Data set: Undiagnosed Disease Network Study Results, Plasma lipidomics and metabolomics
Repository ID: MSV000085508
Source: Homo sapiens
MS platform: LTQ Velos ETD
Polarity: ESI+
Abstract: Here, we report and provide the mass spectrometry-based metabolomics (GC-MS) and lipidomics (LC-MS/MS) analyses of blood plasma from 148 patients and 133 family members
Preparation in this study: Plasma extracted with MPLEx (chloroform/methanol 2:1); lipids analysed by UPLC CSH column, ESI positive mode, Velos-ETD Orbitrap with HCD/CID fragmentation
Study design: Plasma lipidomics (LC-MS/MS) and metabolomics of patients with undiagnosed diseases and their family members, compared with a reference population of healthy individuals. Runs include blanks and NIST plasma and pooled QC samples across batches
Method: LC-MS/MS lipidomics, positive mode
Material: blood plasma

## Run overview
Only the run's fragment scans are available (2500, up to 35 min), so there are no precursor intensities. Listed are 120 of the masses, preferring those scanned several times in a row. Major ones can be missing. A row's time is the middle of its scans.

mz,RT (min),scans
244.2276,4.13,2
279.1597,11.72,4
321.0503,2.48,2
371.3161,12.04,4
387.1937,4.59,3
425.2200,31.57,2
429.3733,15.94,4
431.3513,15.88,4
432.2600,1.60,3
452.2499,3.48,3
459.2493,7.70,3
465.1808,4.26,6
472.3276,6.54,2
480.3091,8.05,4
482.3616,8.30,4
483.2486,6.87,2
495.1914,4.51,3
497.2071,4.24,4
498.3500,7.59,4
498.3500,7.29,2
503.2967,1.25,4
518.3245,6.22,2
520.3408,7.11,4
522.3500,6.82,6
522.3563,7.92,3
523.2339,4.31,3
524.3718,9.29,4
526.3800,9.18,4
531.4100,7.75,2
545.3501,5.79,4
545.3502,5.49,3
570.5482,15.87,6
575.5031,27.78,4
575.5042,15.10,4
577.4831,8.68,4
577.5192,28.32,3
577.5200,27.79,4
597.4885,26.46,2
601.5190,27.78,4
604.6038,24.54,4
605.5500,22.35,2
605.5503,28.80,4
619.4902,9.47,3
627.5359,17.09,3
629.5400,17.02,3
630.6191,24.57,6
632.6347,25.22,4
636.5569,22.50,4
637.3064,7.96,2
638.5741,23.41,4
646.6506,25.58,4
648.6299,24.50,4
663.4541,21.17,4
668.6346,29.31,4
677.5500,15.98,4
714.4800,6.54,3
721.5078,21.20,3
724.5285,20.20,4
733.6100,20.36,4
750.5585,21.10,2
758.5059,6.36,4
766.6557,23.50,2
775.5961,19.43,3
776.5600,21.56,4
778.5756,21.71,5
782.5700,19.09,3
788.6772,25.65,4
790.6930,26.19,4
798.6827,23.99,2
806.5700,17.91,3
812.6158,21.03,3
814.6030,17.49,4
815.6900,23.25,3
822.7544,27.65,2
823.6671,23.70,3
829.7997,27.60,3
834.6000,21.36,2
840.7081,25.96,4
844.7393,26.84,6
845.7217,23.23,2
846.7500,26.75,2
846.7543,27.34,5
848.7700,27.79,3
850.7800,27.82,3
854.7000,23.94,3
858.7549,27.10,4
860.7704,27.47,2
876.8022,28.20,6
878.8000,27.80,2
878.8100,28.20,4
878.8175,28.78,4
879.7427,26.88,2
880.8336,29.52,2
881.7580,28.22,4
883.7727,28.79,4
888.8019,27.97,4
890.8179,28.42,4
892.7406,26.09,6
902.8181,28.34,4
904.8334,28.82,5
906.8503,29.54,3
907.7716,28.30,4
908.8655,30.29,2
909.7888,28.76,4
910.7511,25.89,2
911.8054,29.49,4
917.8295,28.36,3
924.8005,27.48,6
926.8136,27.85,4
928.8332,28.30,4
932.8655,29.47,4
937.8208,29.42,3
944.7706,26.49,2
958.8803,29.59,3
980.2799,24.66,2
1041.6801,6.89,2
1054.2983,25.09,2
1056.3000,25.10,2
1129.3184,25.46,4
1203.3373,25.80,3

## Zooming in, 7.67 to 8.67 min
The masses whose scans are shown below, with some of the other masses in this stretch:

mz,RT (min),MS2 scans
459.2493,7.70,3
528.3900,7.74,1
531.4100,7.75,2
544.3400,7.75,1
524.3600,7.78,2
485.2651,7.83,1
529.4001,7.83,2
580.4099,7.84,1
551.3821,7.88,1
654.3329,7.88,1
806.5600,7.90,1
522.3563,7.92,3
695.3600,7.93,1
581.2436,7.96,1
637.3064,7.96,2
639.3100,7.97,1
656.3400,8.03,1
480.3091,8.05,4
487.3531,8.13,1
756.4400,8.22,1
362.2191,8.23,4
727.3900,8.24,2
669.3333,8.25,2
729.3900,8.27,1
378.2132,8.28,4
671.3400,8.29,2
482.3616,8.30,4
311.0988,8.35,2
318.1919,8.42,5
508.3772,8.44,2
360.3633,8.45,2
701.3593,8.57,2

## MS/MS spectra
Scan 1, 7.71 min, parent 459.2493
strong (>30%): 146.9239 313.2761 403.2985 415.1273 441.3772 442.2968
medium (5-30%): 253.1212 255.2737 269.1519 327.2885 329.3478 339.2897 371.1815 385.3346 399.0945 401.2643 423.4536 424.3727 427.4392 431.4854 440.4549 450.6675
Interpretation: Tentative composition C21H41NaO7P+. A better scan would help confirm this.

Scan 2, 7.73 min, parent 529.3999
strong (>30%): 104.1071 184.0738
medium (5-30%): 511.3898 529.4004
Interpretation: Precursor loses H2O to 511.3898. Fragments with one fitting formula: 104.1071 C5H14NO+. Ranked ion formulas (unconfirmed): C25H58N2O7P+ 0.11. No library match.

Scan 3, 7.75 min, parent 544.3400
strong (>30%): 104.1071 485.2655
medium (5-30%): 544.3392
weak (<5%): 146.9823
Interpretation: Likely the lipid LPC 18:1 (C26H52NO7P, [M+Na]+). Another ion of the same compound would help confirm this. Confidence 0.88.
Annotated peaks: 104.1071: C5H14NO+; 146.9823: C2H5NaO4P+; 485.2655: C23H43NaO7P+ (C3H9N lost); 544.3392: C26H52NNaO7P+ (precursor)

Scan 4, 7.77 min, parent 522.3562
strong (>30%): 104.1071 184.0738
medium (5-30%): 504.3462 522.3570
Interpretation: Fragments are those of a lysophosphatidylcholine. Mass fits LPC 18:1, C26H52NO7P, as [M+H]+.
Annotated peaks: 104.1071: C5H14NO+; 184.0738: C5H15NO4P+; 504.3462: C26H51NO6P+ (H2O lost); 522.3570: C26H53NO7P+ (precursor)

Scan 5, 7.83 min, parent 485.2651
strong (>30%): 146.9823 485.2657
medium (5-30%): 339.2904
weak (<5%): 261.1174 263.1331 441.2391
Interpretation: Ion C23H43NaO7P+, likely [M+Na]+ of C23H43O7P; structure open. Confidence 0.95. Likely class: Glycerophospholipids.
Possible structures for C23H43O7P [M+Na]+ (probability): 17% CCCCCCCCC=CCCCCCCCC(=O)OCC(O)COP1(=O)OCCO1 (in silico); 3% C=COP(=O)(O)OCC(O)COC(=O)CCCCCCCC=CCCCCCCCC (in silico); 80% not listed
Annotated peaks: 146.9823: C2H5NaO4P+; 339.2904: C21H39O3+; 485.2657: C23H43NaO7P+ (precursor)

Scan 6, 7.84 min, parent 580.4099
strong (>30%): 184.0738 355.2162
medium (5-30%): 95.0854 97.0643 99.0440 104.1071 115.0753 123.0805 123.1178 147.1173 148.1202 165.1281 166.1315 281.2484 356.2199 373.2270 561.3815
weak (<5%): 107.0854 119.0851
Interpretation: Tentative composition C28H59N3O7P+. A better scan would help confirm this. Confidence 0.71.
Annotated peaks: 95.0854: C7H11+; 97.0643: C6H9O+; 99.0440: C5H7O2+; 104.1071: C5H14NO+; 107.0854: C8H11+; 115.0753: C6H11O2+; 119.0851: C9H11+; 123.0805: C8H11O+; 123.1178: C9H15+; 147.1173: C11H15+; 165.1281: C11H17O+; 184.0738: C5H15NO4P+; 281.2484: C18H33O2+

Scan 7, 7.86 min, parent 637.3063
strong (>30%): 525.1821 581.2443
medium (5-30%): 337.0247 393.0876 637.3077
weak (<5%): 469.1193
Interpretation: Tentative composition C33H51O8P2+. Another ion of the same compound would help confirm this. Confidence 0.70.
Annotated peaks: 337.0247: C11H15O8P2+; 393.0876: C15H23O8P2+; 469.1193: C21H27O8P2+; 525.1821: C25H35O8P2+; 581.2443: C29H43O8P2+ (C4H8 lost); 637.3077: C33H51O8P2+ (precursor)

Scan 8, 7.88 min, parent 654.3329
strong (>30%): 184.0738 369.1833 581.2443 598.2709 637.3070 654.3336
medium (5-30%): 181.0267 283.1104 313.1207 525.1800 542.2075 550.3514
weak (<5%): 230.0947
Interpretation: Tentative composition C33H54NO8P2+. A better scan would help confirm this. Confidence 0.69.
Annotated peaks: 181.0267: C5H10O5P+; 184.0738: C5H15NO4P+; 230.0947: C10H17NO3P+; 283.1104: C14H20O4P+; 313.1207: C15H22O5P+; 369.1833: C19H30O5P+; 525.1800: C25H35O8P2+; 542.2075: C25H38NO8P2+; 581.2443: C29H43O8P2+ (C4H11N lost); 598.2709: C29H46NO8P2+ (C4H8 lost); 637.3070: C33H51O8P2+ (NH3 lost); 654.3336: C33H54NO8P2+ (precursor)

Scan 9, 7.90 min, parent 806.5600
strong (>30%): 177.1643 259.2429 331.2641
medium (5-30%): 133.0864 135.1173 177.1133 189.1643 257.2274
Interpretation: Fragments with one fitting formula: 135.1173 C10H15+, 133.0864 C6H13O3+. Formula: undetermined. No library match.

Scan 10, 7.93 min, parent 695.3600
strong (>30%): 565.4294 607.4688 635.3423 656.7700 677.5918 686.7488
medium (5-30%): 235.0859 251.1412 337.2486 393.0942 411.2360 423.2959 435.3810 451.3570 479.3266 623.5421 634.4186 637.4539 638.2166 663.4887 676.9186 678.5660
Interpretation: Tentative composition C35H57N2O8P2+. Another ion of the same compound would help confirm this.

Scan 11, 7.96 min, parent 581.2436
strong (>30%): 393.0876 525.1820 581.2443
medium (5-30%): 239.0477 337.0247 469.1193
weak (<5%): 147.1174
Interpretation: Precursor loses C4H8 to 525.1820. Fragments with one fitting formula: 147.1174 C11H15+. Ranked ion formulas (unconfirmed): C30H37N4O6S+ 0.08. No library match.

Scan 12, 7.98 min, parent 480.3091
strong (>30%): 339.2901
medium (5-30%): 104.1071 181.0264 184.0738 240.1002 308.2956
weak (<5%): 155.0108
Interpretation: Ion formula C23H47NO7P+; adduct and structure open. Confidence 1.00.
Annotated peaks: 104.1071: C5H14NO+; 155.0108: C3H8O5P+; 181.0264: C5H10O5P+; 184.0738: C5H15NO4P+; 240.1002: C8H19NO5P+; 308.2956: C20H38NO+; 339.2901: C21H39O3+

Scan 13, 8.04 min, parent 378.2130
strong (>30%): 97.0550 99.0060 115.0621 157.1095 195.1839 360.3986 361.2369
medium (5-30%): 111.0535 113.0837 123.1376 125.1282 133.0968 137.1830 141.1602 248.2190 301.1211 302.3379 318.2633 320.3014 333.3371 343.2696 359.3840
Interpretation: Tentative composition C17H32NO8+. A better scan would help confirm this. Much of the strong signal is not assigned to this ion.

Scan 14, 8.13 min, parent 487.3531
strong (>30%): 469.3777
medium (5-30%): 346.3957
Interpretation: Tentative composition C29H47N2O4+. A better scan would help confirm this. Much of the strong signal is not assigned to this ion.

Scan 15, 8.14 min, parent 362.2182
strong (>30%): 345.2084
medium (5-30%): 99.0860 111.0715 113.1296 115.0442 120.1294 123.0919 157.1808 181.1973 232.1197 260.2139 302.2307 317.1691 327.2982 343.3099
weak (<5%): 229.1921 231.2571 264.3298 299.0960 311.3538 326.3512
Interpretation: Ion formula C17H32NO7+; adduct and structure open. A better scan would help confirm this.

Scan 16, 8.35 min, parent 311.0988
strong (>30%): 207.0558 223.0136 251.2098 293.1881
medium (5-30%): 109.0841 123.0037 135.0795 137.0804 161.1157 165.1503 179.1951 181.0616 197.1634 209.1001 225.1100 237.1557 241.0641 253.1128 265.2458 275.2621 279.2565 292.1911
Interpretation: Likely siloxane background ion. A better scan would help confirm this. Confidence 0.93.

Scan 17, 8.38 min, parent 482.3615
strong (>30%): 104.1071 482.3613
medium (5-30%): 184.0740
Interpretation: Likely the lipid LPC O-16:0 (C24H52NO6P, [M+H]+). Confidence 0.84.
Annotated peaks: 104.1071: C5H14NO+; 184.0740: C5H15NO4P+; 482.3613: C24H53NO6P+ (precursor)

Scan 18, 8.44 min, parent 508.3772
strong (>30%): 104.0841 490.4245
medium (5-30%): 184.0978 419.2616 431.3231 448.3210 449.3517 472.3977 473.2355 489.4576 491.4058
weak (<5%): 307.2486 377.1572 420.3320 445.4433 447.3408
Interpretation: Tentative composition C26H55NO6P+. Confidence 0.55.
Annotated peaks: 184.0978: C9H14NO3+; 448.3210: C23H47NO5P+ (C3H8O lost)

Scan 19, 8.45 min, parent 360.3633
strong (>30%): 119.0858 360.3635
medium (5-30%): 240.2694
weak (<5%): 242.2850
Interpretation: Tentatively (4-ethylphenyl)methyl-dimethyl-tetradecylazanium, CCCCCCCCCCCCCC[N+](C)(C)Cc1ccc(CC)cc1 or a related isomer (C25H46N, [M]+). Confidence 0.62. Likely class: Benzene and substituted derivatives.
Annotated peaks: 119.0858: C9H11+; 240.2694: C16H34N+; 242.2850: C16H36N+; 360.3635: C25H46N+ (precursor)

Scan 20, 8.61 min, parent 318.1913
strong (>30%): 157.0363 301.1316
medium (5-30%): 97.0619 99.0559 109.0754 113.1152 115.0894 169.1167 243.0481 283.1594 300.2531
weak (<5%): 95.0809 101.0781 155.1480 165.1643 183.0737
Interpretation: Ion formula C15H28NO6+; adduct and structure open. A better scan would help confirm this. Much of the strong signal is not assigned to this ion.

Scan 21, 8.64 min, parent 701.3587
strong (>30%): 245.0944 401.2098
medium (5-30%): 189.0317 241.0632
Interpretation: Tentative composition C35H59O10P2+. Confidence 0.75.
Annotated peaks: 189.0317: C7H10O4P+; 241.0632: C11H14O4P+; 245.0944: C11H18O4P+; 401.2098: C20H34O6P+

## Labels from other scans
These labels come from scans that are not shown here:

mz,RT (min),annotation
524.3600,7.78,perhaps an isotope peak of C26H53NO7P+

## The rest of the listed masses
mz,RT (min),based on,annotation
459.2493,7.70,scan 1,tentatively C21H41NaO7P+
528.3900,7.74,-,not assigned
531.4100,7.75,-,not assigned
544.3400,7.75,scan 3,"likely LPC 18:1, C26H52NO7P [M+Na]+"
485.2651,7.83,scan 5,probably C23H43O7P [M+Na]+
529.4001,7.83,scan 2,not assigned
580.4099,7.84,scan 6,tentatively C28H59N3O7P+
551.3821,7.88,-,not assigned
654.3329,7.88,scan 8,tentatively C33H54NO8P2+
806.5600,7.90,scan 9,not assigned
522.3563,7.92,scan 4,"LPC 18:1, C26H52NO7P [M+H]+"
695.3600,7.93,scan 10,tentatively C35H57N2O8P2+
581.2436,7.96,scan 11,not assigned
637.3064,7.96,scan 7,tentatively C33H51O8P2+
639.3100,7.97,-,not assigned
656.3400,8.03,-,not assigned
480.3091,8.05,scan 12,C23H47NO7P+
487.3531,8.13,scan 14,tentatively C29H47N2O4+ (the spectrum may be mixed)
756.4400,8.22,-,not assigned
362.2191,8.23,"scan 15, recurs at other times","probably C17H32NO7+ (perhaps background, or a peak's tail)"
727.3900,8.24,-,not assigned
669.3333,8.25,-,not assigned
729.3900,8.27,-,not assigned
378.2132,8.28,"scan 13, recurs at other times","tentatively C17H32NO8+ (the spectrum may be mixed) (perhaps background, or a peak's tail)"
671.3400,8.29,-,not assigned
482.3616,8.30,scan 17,"likely LPC O-16:0, C24H52NO6P [M+H]+"
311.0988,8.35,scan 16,probably a siloxane background ion
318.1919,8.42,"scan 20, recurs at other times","probably C15H28NO6+ (the spectrum may be mixed) (perhaps background, or a peak's tail)"
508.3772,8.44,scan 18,tentatively C26H55NO6P+
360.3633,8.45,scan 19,"tentatively (4-ethylphenyl)methyl-dimethyl-tetradecylazanium or an isomer, C25H46N [M]+, usually a lab contaminant"
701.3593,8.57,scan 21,tentatively C35H59O10P2+